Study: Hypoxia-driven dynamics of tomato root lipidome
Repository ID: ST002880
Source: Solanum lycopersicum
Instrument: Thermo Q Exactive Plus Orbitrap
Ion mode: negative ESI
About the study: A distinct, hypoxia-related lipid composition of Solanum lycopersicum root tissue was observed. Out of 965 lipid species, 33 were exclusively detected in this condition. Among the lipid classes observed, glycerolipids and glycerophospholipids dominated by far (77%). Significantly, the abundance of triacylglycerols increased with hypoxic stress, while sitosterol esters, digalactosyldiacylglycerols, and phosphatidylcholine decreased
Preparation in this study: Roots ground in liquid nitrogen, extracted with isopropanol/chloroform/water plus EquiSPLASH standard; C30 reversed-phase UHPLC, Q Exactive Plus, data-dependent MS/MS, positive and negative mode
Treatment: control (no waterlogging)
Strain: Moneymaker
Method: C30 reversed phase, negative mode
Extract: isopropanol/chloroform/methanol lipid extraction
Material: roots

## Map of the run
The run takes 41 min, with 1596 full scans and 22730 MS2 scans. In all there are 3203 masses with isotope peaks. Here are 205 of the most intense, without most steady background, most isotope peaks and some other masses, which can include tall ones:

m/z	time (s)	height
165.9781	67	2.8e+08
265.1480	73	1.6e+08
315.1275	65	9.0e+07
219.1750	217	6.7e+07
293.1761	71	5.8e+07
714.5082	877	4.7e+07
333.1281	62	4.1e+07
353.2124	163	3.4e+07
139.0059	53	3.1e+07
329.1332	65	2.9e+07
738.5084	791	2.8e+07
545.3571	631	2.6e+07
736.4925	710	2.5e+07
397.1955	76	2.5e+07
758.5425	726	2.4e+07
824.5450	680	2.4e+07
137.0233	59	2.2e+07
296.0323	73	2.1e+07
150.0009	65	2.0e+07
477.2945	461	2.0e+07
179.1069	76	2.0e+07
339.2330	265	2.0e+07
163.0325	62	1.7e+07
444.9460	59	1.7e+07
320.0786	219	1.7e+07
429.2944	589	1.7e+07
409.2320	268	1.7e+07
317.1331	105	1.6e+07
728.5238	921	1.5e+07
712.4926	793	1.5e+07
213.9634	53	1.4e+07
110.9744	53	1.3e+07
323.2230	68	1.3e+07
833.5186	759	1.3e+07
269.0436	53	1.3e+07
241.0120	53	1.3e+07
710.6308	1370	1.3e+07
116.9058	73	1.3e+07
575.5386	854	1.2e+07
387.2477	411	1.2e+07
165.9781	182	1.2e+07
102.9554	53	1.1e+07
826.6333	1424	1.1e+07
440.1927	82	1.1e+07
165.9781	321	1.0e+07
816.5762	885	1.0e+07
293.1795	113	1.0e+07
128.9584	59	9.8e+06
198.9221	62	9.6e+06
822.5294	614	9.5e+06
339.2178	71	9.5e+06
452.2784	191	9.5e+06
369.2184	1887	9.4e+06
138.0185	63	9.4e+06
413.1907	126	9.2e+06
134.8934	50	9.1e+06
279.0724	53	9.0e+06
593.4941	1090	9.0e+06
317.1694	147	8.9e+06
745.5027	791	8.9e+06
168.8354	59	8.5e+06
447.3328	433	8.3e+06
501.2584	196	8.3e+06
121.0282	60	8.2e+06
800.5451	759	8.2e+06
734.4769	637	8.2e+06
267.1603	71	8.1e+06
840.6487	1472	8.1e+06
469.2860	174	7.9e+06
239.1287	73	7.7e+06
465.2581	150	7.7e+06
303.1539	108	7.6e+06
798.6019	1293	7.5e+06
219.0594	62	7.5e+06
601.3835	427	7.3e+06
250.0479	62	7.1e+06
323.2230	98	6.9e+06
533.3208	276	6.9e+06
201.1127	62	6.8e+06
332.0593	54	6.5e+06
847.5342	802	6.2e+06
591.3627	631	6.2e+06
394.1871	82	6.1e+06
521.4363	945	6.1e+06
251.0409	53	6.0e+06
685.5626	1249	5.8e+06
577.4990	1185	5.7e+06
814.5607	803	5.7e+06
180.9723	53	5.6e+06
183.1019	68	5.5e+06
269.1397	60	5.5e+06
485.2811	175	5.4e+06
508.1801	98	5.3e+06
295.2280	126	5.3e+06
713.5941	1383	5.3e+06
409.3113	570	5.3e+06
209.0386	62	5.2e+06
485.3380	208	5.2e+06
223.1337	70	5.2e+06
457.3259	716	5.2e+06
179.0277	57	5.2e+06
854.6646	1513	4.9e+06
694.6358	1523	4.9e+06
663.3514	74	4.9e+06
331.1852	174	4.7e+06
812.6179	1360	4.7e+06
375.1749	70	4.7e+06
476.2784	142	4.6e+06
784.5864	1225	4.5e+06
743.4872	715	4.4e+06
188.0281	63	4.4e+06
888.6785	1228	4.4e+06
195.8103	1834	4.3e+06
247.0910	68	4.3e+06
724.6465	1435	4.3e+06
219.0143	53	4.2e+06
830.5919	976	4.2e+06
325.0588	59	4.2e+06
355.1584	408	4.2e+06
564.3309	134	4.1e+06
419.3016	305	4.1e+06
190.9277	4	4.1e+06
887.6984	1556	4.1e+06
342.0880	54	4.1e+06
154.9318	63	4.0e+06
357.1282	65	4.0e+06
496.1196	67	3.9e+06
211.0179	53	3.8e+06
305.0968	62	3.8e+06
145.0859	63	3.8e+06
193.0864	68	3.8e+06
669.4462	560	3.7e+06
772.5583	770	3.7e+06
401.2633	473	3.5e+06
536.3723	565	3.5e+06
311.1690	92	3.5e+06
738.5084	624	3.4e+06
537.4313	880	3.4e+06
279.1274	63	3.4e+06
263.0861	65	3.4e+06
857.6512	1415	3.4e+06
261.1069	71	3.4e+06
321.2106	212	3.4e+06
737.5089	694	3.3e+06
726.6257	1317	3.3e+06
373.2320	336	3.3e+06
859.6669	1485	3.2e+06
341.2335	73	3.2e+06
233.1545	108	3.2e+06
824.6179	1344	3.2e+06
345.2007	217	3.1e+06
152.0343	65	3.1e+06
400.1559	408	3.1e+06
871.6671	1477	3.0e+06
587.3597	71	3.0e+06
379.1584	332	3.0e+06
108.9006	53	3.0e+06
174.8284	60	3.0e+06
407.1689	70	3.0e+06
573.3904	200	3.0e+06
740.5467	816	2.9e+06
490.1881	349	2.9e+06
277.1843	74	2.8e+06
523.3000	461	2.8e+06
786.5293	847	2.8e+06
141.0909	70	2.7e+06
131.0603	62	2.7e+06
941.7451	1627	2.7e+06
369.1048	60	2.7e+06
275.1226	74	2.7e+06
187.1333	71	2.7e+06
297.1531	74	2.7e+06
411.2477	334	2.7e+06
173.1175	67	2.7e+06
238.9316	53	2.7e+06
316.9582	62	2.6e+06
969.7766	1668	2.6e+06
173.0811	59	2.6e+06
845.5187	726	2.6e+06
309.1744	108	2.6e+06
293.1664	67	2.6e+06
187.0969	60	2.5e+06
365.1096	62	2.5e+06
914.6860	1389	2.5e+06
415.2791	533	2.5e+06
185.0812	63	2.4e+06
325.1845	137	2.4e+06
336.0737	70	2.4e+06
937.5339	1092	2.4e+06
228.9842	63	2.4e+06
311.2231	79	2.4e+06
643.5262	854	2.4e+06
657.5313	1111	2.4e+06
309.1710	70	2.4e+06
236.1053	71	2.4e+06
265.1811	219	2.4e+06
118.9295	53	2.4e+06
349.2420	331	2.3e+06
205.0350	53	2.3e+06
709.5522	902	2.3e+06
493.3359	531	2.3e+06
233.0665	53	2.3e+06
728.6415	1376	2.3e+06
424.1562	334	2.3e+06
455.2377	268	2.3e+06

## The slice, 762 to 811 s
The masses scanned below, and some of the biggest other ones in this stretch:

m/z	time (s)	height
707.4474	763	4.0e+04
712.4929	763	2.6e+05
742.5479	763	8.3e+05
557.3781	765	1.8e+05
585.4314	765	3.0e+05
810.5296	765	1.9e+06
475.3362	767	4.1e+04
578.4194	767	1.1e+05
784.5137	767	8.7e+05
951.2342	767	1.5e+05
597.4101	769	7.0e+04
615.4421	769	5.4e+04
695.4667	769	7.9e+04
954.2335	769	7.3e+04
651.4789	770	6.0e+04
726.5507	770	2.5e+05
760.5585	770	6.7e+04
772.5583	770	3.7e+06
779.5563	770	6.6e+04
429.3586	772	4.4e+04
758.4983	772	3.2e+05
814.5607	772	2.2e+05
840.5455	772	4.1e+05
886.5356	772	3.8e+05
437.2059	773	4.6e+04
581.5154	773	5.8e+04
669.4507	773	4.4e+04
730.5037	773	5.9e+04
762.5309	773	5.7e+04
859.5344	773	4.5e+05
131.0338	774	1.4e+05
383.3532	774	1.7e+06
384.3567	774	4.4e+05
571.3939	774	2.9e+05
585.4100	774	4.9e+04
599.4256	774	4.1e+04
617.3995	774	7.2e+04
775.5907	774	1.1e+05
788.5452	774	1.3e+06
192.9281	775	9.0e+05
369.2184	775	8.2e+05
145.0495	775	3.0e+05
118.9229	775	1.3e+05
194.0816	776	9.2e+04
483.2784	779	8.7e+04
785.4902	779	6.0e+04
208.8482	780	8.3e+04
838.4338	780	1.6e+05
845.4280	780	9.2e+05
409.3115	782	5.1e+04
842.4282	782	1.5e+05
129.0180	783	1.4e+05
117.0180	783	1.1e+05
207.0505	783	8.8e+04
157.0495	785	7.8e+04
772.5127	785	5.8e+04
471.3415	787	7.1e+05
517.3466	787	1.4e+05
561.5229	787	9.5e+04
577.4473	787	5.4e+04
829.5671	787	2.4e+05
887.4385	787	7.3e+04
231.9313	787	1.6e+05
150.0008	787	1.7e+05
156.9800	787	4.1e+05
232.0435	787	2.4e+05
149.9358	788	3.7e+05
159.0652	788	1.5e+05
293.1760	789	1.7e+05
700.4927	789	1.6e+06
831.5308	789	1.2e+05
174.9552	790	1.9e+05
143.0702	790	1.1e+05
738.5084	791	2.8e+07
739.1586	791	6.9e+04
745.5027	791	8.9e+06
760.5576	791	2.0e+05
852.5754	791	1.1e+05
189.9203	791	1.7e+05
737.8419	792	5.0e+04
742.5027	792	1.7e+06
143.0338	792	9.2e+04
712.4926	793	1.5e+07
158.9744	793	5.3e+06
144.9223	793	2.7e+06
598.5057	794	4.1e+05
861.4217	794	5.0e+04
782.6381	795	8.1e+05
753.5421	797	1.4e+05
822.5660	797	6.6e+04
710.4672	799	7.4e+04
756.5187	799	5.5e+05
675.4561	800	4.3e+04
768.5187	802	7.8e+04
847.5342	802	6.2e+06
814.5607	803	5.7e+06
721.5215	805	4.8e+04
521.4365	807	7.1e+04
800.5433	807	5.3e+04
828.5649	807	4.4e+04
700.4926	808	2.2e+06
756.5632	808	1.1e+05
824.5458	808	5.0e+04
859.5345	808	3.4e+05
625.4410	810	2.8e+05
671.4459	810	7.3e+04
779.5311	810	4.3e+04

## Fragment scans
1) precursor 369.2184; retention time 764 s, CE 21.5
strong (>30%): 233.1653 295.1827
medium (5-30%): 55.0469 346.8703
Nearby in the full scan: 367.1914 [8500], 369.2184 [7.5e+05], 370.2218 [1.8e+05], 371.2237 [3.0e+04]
Tentative composition C22H29N2O3-.

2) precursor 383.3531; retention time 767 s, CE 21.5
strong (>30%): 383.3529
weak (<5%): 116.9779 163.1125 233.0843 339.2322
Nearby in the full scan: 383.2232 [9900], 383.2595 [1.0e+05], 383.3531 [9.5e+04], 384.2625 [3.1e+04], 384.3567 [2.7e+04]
The ion is C24H47O3-. This scan alone may not settle the call. The spectrum may be mixed.

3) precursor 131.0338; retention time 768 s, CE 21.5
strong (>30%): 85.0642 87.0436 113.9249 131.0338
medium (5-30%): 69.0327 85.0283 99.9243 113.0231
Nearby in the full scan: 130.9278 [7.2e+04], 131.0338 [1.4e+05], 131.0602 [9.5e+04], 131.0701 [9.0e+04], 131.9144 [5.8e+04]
Neutral losses: CO2 to 87.0436. No confident formula. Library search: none. The spectrum may be mixed.

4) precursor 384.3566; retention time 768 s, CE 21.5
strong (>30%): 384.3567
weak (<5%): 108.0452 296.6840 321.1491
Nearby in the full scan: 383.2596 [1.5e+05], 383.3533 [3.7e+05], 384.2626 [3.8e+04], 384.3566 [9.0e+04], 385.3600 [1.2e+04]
Tentative composition C24H47O3-. What was isolated is the M+1 isotope of that ion.

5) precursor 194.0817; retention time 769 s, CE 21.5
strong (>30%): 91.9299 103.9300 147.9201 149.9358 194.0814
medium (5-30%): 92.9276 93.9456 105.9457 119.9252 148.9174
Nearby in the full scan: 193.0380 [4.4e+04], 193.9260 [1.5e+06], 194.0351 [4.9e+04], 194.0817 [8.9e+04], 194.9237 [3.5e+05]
Likely inorganic or metal-containing ion. The spectrum may be mixed.

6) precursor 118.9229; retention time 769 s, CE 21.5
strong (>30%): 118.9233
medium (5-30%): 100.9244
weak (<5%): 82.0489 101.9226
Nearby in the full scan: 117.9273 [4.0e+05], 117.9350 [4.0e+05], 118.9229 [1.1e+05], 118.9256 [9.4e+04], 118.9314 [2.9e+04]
Likely inorganic or metal-containing ion. This scan alone may not settle the call. The spectrum may be mixed.

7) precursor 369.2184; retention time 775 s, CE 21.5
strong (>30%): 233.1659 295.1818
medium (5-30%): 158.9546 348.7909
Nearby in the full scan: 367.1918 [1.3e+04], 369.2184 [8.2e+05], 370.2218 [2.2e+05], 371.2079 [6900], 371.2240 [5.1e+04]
Tentative composition C22H29N2O3-.
Assigned peaks:
233.1659 C14H21N2O- (C8H8O2 lost)
295.1818 C19H23N2O- (C3H6O2 lost)

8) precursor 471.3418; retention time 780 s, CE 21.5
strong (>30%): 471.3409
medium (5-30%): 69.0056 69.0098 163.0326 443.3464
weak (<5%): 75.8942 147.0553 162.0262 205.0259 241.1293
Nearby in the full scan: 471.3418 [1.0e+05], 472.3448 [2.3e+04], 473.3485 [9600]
Neutral losses: CO to 443.3464. No confident formula. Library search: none.

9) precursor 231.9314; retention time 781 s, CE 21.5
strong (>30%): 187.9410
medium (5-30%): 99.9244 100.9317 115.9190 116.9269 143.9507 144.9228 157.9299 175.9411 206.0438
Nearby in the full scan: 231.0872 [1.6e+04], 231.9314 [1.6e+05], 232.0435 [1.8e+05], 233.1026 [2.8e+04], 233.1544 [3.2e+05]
Likely inorganic or metal-containing ion. The spectrum may be mixed.

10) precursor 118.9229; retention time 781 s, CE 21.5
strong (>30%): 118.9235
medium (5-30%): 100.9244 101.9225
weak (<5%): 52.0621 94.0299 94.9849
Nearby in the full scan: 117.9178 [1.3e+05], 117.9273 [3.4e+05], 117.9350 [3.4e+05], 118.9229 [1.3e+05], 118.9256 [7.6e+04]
Likely inorganic or metal-containing ion. The spectrum may be mixed.

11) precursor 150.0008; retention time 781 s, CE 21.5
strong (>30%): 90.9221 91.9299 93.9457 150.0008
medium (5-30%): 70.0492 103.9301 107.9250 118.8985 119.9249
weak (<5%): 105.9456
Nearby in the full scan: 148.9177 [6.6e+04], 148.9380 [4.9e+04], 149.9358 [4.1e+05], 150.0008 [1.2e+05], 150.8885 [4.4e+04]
Likely inorganic or metal-containing ion. The spectrum may be mixed.

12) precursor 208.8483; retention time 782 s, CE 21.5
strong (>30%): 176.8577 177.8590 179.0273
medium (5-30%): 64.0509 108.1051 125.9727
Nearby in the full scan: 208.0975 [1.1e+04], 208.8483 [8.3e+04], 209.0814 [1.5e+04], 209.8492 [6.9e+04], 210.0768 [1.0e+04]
Likely inorganic or metal-containing ion.

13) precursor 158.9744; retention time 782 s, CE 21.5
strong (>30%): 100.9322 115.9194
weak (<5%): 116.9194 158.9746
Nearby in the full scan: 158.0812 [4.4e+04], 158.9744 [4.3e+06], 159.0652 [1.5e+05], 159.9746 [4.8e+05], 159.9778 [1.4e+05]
Likely inorganic or metal-containing ion.

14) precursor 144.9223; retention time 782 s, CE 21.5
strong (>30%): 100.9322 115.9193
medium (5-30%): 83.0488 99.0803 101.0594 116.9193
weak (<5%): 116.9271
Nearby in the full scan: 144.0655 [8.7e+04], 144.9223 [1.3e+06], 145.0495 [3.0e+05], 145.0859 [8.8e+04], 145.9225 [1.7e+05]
Likely inorganic or metal-containing ion.

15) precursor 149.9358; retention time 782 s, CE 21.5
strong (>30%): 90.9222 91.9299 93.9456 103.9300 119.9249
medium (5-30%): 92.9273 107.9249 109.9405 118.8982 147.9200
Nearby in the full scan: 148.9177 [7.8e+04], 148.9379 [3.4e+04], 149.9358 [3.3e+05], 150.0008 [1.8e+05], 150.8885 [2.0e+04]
Likely inorganic or metal-containing ion.

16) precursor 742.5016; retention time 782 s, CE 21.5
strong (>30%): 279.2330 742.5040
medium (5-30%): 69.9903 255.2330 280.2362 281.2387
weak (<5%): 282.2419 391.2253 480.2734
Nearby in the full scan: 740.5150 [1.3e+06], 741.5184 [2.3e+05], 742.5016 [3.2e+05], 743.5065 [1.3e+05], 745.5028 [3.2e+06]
Likely formula C40H74NO9P ([M-H]-, ion C40H73NO9P-). Likely class: Glycerophospholipids.
Possible structures for C40H74NO9P [M-H]- (probability):
16% CCCCCC=CCC=CCCCCCCCC(=O)OC(COC(=O)CCCCCCCCCCCCCCC)COP(=O)(O)OCCNC=O (in silico)
84% none of these
Assigned peaks:
255.2330 C16H31O2-
279.2330 C18H31O2-
391.2253 C19H36O6P-
480.2734 C22H43NO8P-
742.5040 C40H73NO9P- precursor

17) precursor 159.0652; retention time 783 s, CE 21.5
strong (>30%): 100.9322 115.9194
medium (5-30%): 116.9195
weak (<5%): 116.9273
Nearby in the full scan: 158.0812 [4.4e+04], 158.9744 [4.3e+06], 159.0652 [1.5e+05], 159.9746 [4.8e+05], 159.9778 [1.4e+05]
Likely inorganic or metal-containing ion. The spectrum may be mixed.

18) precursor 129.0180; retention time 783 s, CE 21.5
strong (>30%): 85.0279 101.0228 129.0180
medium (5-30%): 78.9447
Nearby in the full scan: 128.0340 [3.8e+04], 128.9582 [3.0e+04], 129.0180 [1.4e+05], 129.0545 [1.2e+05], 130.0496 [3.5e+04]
Likely inorganic or metal-containing ion. This scan alone may not settle the call. The spectrum may be mixed.

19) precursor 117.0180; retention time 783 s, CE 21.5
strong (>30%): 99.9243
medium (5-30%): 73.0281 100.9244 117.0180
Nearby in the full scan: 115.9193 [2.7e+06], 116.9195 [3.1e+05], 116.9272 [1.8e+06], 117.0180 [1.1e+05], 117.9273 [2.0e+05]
Likely inorganic or metal-containing ion. The spectrum may be mixed.

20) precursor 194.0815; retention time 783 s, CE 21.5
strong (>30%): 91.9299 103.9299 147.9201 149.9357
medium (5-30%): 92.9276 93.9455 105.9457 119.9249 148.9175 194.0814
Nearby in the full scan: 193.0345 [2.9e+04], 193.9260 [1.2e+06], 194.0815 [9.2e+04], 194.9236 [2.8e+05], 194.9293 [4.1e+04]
Likely inorganic or metal-containing ion. The spectrum may be mixed.

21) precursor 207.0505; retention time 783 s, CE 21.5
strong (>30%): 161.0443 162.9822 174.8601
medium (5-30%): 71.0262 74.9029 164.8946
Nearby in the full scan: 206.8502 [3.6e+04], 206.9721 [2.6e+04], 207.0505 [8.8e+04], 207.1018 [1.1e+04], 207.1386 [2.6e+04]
Likely inorganic or metal-containing ion. The spectrum may be mixed.

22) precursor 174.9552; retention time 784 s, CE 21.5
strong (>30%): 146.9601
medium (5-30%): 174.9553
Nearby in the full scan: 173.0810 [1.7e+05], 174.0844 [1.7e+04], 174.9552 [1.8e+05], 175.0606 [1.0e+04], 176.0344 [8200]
Tentative composition C4ClN2O4-.
Possible structures for C4HClN2O4 [M-H]- (probability):
13% 1-chloro-1,3-diazinane-2,4,5,6-tetrone, O=C1NC(=O)N(Cl)C(=O)C1=O
9% O=C1NC(=O)C(=O)N(Cl)C1=O (in silico)
78% none of these
Assigned peaks:
146.9601 C3ClN2O3- (CO lost)
174.9553 C4ClN2O4- precursor

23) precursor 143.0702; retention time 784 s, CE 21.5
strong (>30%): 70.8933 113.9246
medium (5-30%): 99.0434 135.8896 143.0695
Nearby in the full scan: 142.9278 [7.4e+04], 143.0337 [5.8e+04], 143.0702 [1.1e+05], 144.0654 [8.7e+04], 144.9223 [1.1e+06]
Likely inorganic or metal-containing ion. This scan alone may not settle the call. The spectrum may be mixed.

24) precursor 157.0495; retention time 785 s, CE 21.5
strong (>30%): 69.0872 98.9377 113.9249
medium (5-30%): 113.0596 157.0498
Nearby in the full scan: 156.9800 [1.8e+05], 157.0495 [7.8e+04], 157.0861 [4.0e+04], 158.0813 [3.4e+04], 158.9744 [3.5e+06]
Likely inorganic or metal-containing ion. The spectrum may be mixed.

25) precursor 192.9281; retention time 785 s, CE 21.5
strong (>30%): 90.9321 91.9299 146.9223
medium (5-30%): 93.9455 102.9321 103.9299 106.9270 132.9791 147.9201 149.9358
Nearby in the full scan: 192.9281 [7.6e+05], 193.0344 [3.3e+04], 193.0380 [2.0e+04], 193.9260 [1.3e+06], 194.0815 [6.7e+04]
Likely inorganic or metal-containing ion.

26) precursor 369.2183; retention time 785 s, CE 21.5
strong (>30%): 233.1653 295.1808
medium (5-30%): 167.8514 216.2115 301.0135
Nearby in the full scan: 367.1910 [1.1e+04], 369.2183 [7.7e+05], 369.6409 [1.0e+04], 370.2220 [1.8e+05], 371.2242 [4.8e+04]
Tentative composition C22H29N2O3-. This scan alone may not settle the call.
Assigned peaks:
233.1653 C14H21N2O- (C8H8O2 lost)
295.1808 C19H23N2O- (C3H6O2 lost)

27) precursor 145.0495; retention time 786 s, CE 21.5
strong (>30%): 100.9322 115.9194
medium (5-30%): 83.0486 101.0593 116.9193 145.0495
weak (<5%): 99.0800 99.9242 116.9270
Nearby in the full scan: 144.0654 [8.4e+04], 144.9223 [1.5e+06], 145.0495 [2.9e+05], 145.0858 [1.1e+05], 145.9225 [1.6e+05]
Likely inorganic or metal-containing ion. The spectrum may be mixed.

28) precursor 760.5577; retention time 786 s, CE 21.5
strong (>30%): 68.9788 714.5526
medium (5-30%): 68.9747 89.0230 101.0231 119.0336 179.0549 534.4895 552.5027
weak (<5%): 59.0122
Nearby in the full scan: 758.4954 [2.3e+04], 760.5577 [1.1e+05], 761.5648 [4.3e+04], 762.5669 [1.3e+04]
The ion is C41H78NO11-. Likely class: Sphingolipids.
Assigned peaks:
534.4895 C34H64NO3-
714.5526 C40H76NO9- (CH2O2 lost)

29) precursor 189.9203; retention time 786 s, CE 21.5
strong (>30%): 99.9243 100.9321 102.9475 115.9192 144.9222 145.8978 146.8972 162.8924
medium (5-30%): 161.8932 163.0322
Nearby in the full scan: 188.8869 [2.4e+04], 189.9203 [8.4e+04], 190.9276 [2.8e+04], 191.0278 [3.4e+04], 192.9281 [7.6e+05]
Likely inorganic or metal-containing ion.

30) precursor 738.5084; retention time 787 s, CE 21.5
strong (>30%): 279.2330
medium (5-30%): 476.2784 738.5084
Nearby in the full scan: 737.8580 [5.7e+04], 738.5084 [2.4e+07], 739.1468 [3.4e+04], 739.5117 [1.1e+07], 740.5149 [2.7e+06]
Lipid: PE 18:2_18:2 (C41H74NO8P, [M-H]-).
Assigned peaks:
279.2330 C18H31O2-
476.2784 C23H43NO7P-
738.5084 C41H73NO8P- precursor

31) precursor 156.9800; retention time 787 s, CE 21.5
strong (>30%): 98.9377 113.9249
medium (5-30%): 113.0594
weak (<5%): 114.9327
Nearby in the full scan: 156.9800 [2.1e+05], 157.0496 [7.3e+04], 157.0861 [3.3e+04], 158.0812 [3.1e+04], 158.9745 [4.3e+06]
Likely inorganic or metal-containing ion.

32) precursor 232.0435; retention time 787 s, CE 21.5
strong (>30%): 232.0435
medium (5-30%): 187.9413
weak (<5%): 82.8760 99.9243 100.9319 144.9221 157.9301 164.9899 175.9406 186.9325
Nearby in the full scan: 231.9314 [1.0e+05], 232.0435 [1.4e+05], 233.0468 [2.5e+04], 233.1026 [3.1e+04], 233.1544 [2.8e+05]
Likely inorganic or metal-containing ion.

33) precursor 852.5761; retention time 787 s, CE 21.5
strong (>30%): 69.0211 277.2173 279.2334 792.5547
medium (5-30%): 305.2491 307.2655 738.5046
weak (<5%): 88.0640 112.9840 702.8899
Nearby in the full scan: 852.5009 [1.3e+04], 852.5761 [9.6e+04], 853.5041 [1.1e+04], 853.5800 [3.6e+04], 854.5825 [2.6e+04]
phosphatidylcholine; PC 38:5; C46H82NO8P; [M+HCOO]-. Only the total of carbons and double bonds is known.
Assigned peaks:
277.2173 C18H29O2-
279.2334 C18H31O2-
305.2491 C20H33O2-
792.5547 C45H79NO8P- (C2H4O2 lost)

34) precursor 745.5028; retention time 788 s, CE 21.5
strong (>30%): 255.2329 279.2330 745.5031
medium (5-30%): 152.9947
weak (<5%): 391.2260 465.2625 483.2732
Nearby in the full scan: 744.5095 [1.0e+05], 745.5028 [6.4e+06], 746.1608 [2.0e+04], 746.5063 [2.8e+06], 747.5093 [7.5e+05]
[M-H]- of PG 16:0_18:2, C40H75O10P (rule-based lipid annotation).
Assigned peaks:
255.2329 C16H31O2-
279.2330 C18H31O2-
391.2260 C19H36O6P-
483.2732 C22H44O9P-
745.5031 C40H74O10P- precursor

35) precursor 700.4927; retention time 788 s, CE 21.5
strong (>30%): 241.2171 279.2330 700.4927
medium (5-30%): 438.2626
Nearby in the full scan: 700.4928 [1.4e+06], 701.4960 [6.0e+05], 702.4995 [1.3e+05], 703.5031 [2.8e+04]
phosphatidylethanolamine; PE 15:0_18:2; C38H72NO8P; [M-H]-.
Assigned peaks:
241.2171 C15H29O2-
279.2330 C18H31O2-
438.2626 C20H41NO7P-
700.4927 C38H71NO8P- precursor

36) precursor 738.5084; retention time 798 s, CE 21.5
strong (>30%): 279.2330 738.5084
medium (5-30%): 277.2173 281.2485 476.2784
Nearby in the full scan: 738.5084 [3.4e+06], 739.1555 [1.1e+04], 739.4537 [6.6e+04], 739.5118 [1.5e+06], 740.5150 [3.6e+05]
phosphatidylethanolamine; PE 18:2_18:2; C41H74NO8P; [M-H]-.
Assigned peaks:
277.2173 C18H29O2-
279.2330 C18H31O2-
281.2485 C18H33O2-
476.2784 C23H43NO7P-
738.5084 C41H73NO8P- precursor

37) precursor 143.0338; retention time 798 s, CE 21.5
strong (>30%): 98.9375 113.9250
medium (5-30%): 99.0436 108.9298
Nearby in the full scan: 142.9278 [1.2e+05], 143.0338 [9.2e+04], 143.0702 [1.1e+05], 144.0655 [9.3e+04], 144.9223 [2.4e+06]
Likely inorganic or metal-containing ion. The spectrum may be mixed.

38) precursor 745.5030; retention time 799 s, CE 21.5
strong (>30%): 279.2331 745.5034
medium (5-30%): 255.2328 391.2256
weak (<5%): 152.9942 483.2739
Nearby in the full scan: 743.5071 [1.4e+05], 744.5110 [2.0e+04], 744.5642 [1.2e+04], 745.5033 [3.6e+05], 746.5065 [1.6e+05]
Likely formula C40H75O10P ([M-H]-, ion C40H74O10P-). Likely class: Glycerophospholipids.
Assigned peaks:
255.2328 C16H31O2-
279.2331 C18H31O2-
391.2256 C19H36O6P-
745.5034 C40H74O10P- precursor

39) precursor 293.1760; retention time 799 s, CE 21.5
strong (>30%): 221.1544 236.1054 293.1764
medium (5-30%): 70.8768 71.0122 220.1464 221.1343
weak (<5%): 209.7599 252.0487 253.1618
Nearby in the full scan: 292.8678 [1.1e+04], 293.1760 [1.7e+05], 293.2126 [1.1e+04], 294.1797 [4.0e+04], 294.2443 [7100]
Likely formula C17H26O4 ([M-H]-, ion C17H25O4-).
Possible structures for C17H26O4 [M-H]- (probability):
36% CC(C)(C)C1=CC(O)(CCC(=O)O)C=C(C(C)(C)C)C1=O
4% CCOC(=O)C1=CC(O)(C(C)(C)C)C(=O)C(C(C)(C)C)=C1
4% (3,5-ditert-butyl-4-hydroxyphenyl) 3-hydroxypropanoate, CC(C)(C)c1cc(OC(=O)CCO)cc(C(C)(C)C)c1O
56% none of these
Assigned peaks:
220.1464 C14H20O2-•
221.1343 C17H17-
221.1544 C14H21O2- (C3H4O2 lost)
236.1054 C13H16O4-•
293.1764 C17H25O4- precursor

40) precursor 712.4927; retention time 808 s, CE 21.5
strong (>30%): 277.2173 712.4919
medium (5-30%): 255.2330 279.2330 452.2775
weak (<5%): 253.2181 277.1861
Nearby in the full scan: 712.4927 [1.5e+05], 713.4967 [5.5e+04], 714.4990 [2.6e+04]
Likely formula C39H72NO8P ([M-H]-, ion C39H71NO8P-). Likely class: Glycerophospholipids.
Assigned peaks:
255.2330 C16H31O2-
277.2173 C18H29O2-
279.2330 C18H31O2-
452.2775 C21H43NO7P-
712.4919 C39H71NO8P- precursor

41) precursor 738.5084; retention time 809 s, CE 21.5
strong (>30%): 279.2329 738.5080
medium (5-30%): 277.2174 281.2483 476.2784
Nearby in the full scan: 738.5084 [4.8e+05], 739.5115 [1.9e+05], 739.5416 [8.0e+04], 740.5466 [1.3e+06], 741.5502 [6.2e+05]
[M-H]- of PE 18:2_18:2, C41H74NO8P (rule-based lipid annotation).
Assigned peaks:
277.2174 C18H29O2-
279.2329 C18H31O2-
281.2483 C18H33O2-
476.2784 C23H43NO7P-
738.5080 C41H73NO8P- precursor

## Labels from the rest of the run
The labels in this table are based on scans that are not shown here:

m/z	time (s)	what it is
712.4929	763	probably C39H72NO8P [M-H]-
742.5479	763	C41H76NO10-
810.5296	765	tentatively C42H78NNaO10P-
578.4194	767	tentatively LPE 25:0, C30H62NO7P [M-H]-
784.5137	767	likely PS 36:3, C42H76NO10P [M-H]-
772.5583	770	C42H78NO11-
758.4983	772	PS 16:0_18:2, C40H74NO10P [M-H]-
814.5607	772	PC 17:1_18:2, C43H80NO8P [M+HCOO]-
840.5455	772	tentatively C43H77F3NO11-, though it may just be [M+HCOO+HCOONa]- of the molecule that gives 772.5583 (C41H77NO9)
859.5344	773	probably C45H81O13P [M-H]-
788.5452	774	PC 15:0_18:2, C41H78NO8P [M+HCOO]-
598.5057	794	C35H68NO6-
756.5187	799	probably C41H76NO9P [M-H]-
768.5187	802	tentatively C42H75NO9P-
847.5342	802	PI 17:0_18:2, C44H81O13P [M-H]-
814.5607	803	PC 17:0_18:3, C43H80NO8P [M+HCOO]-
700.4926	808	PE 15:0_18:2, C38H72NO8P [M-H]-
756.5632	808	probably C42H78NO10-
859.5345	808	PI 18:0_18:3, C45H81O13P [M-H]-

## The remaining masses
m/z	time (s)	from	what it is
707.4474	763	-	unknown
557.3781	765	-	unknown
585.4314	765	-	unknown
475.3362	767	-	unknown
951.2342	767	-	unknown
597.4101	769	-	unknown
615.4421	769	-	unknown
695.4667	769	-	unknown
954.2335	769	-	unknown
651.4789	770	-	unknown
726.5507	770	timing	probably [M-H]- of the molecule that gives 772.5583 (C41H77NO9)
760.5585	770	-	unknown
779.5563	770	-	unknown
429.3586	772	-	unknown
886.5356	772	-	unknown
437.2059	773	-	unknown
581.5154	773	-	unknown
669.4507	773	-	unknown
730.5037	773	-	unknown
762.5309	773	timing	probably [M+Cl]- of the molecule that gives 772.5583 (C41H77NO9)
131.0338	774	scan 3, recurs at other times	unknown (perhaps background, or a peak's tail)
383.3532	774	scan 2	probably C24H47O3- (the spectrum may be mixed)
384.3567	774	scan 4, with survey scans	probably an isotope peak of 383.3532
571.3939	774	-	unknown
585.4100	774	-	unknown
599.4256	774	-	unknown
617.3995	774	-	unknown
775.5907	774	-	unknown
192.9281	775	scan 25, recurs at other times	probably an inorganic or metal-containing ion (perhaps background, or a peak's tail)
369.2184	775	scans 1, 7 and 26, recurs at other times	tentatively C22H29N2O3- (perhaps background, or a peak's tail)
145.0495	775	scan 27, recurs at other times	probably an inorganic or metal-containing ion (perhaps background, or a peak's tail)
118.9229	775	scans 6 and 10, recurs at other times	probably an inorganic or metal-containing ion (perhaps background, or a peak's tail)
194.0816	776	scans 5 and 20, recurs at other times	probably an inorganic or metal-containing ion (perhaps background, or a peak's tail)
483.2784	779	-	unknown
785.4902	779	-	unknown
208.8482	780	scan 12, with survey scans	probably an isotope peak of 206.8502
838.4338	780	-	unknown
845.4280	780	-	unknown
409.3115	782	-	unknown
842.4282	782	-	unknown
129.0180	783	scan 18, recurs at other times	probably an inorganic or metal-containing ion (perhaps background, or a peak's tail)
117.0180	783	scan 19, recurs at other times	probably an inorganic or metal-containing ion (perhaps background, or a peak's tail)
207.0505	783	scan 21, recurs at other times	probably an inorganic or metal-containing ion (perhaps background, or a peak's tail)
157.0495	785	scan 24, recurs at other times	probably an inorganic or metal-containing ion (perhaps background, or a peak's tail)
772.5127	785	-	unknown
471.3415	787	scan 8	unknown
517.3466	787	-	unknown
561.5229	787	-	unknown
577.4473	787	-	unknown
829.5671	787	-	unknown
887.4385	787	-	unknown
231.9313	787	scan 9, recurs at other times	probably an inorganic or metal-containing ion (perhaps background, or a peak's tail)
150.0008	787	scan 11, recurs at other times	probably an inorganic or metal-containing ion (perhaps background, or a peak's tail)
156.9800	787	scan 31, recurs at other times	probably an inorganic or metal-containing ion (perhaps background, or a peak's tail)
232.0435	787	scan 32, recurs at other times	probably an inorganic or metal-containing ion (perhaps background, or a peak's tail)
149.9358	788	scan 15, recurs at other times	probably an inorganic or metal-containing ion (perhaps background, or a peak's tail)
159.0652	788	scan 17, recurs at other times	probably an inorganic or metal-containing ion (perhaps background, or a peak's tail)
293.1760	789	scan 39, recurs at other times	probably C17H26O4 [M-H]- (perhaps background, or a peak's tail)
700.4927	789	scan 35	PE 15:0_18:2, C38H72NO8P [M-H]-
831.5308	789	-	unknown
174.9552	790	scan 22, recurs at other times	tentatively C4ClN2O4- (perhaps background, or a peak's tail)
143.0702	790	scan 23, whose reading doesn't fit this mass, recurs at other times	unknown (perhaps background, or a peak's tail)
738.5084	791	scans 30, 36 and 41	PE 18:2_18:2, C41H74NO8P [M-H]-
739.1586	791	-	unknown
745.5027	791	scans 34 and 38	PG 16:0_18:2 or its isomer BMP, C40H75O10P [M-H]-
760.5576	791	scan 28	C41H78NO11-
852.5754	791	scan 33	PC 38:5, C46H82NO8P [M+HCOO]-
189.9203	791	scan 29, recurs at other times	probably an inorganic or metal-containing ion (perhaps background, or a peak's tail)
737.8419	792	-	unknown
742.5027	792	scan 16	probably C40H74NO9P [M-H]-
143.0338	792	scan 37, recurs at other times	probably an inorganic or metal-containing ion (perhaps background, or a peak's tail)
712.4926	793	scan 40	probably C39H72NO8P [M-H]-
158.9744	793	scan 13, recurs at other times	probably an inorganic or metal-containing ion (perhaps background, or a peak's tail)
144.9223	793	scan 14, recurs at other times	probably an inorganic or metal-containing ion (perhaps background, or a peak's tail)
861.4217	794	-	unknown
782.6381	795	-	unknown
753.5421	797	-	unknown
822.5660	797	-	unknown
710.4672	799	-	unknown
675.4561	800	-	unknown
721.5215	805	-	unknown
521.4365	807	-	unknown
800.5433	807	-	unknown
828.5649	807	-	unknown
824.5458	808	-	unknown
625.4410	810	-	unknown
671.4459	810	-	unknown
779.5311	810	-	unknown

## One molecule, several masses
- At 770 s, 3 masses probably come from one molecule, C41H77NO9: 772.5583 [M+HCOO]-, 726.5507 [M-H]- and 762.5309 [M+Cl]-.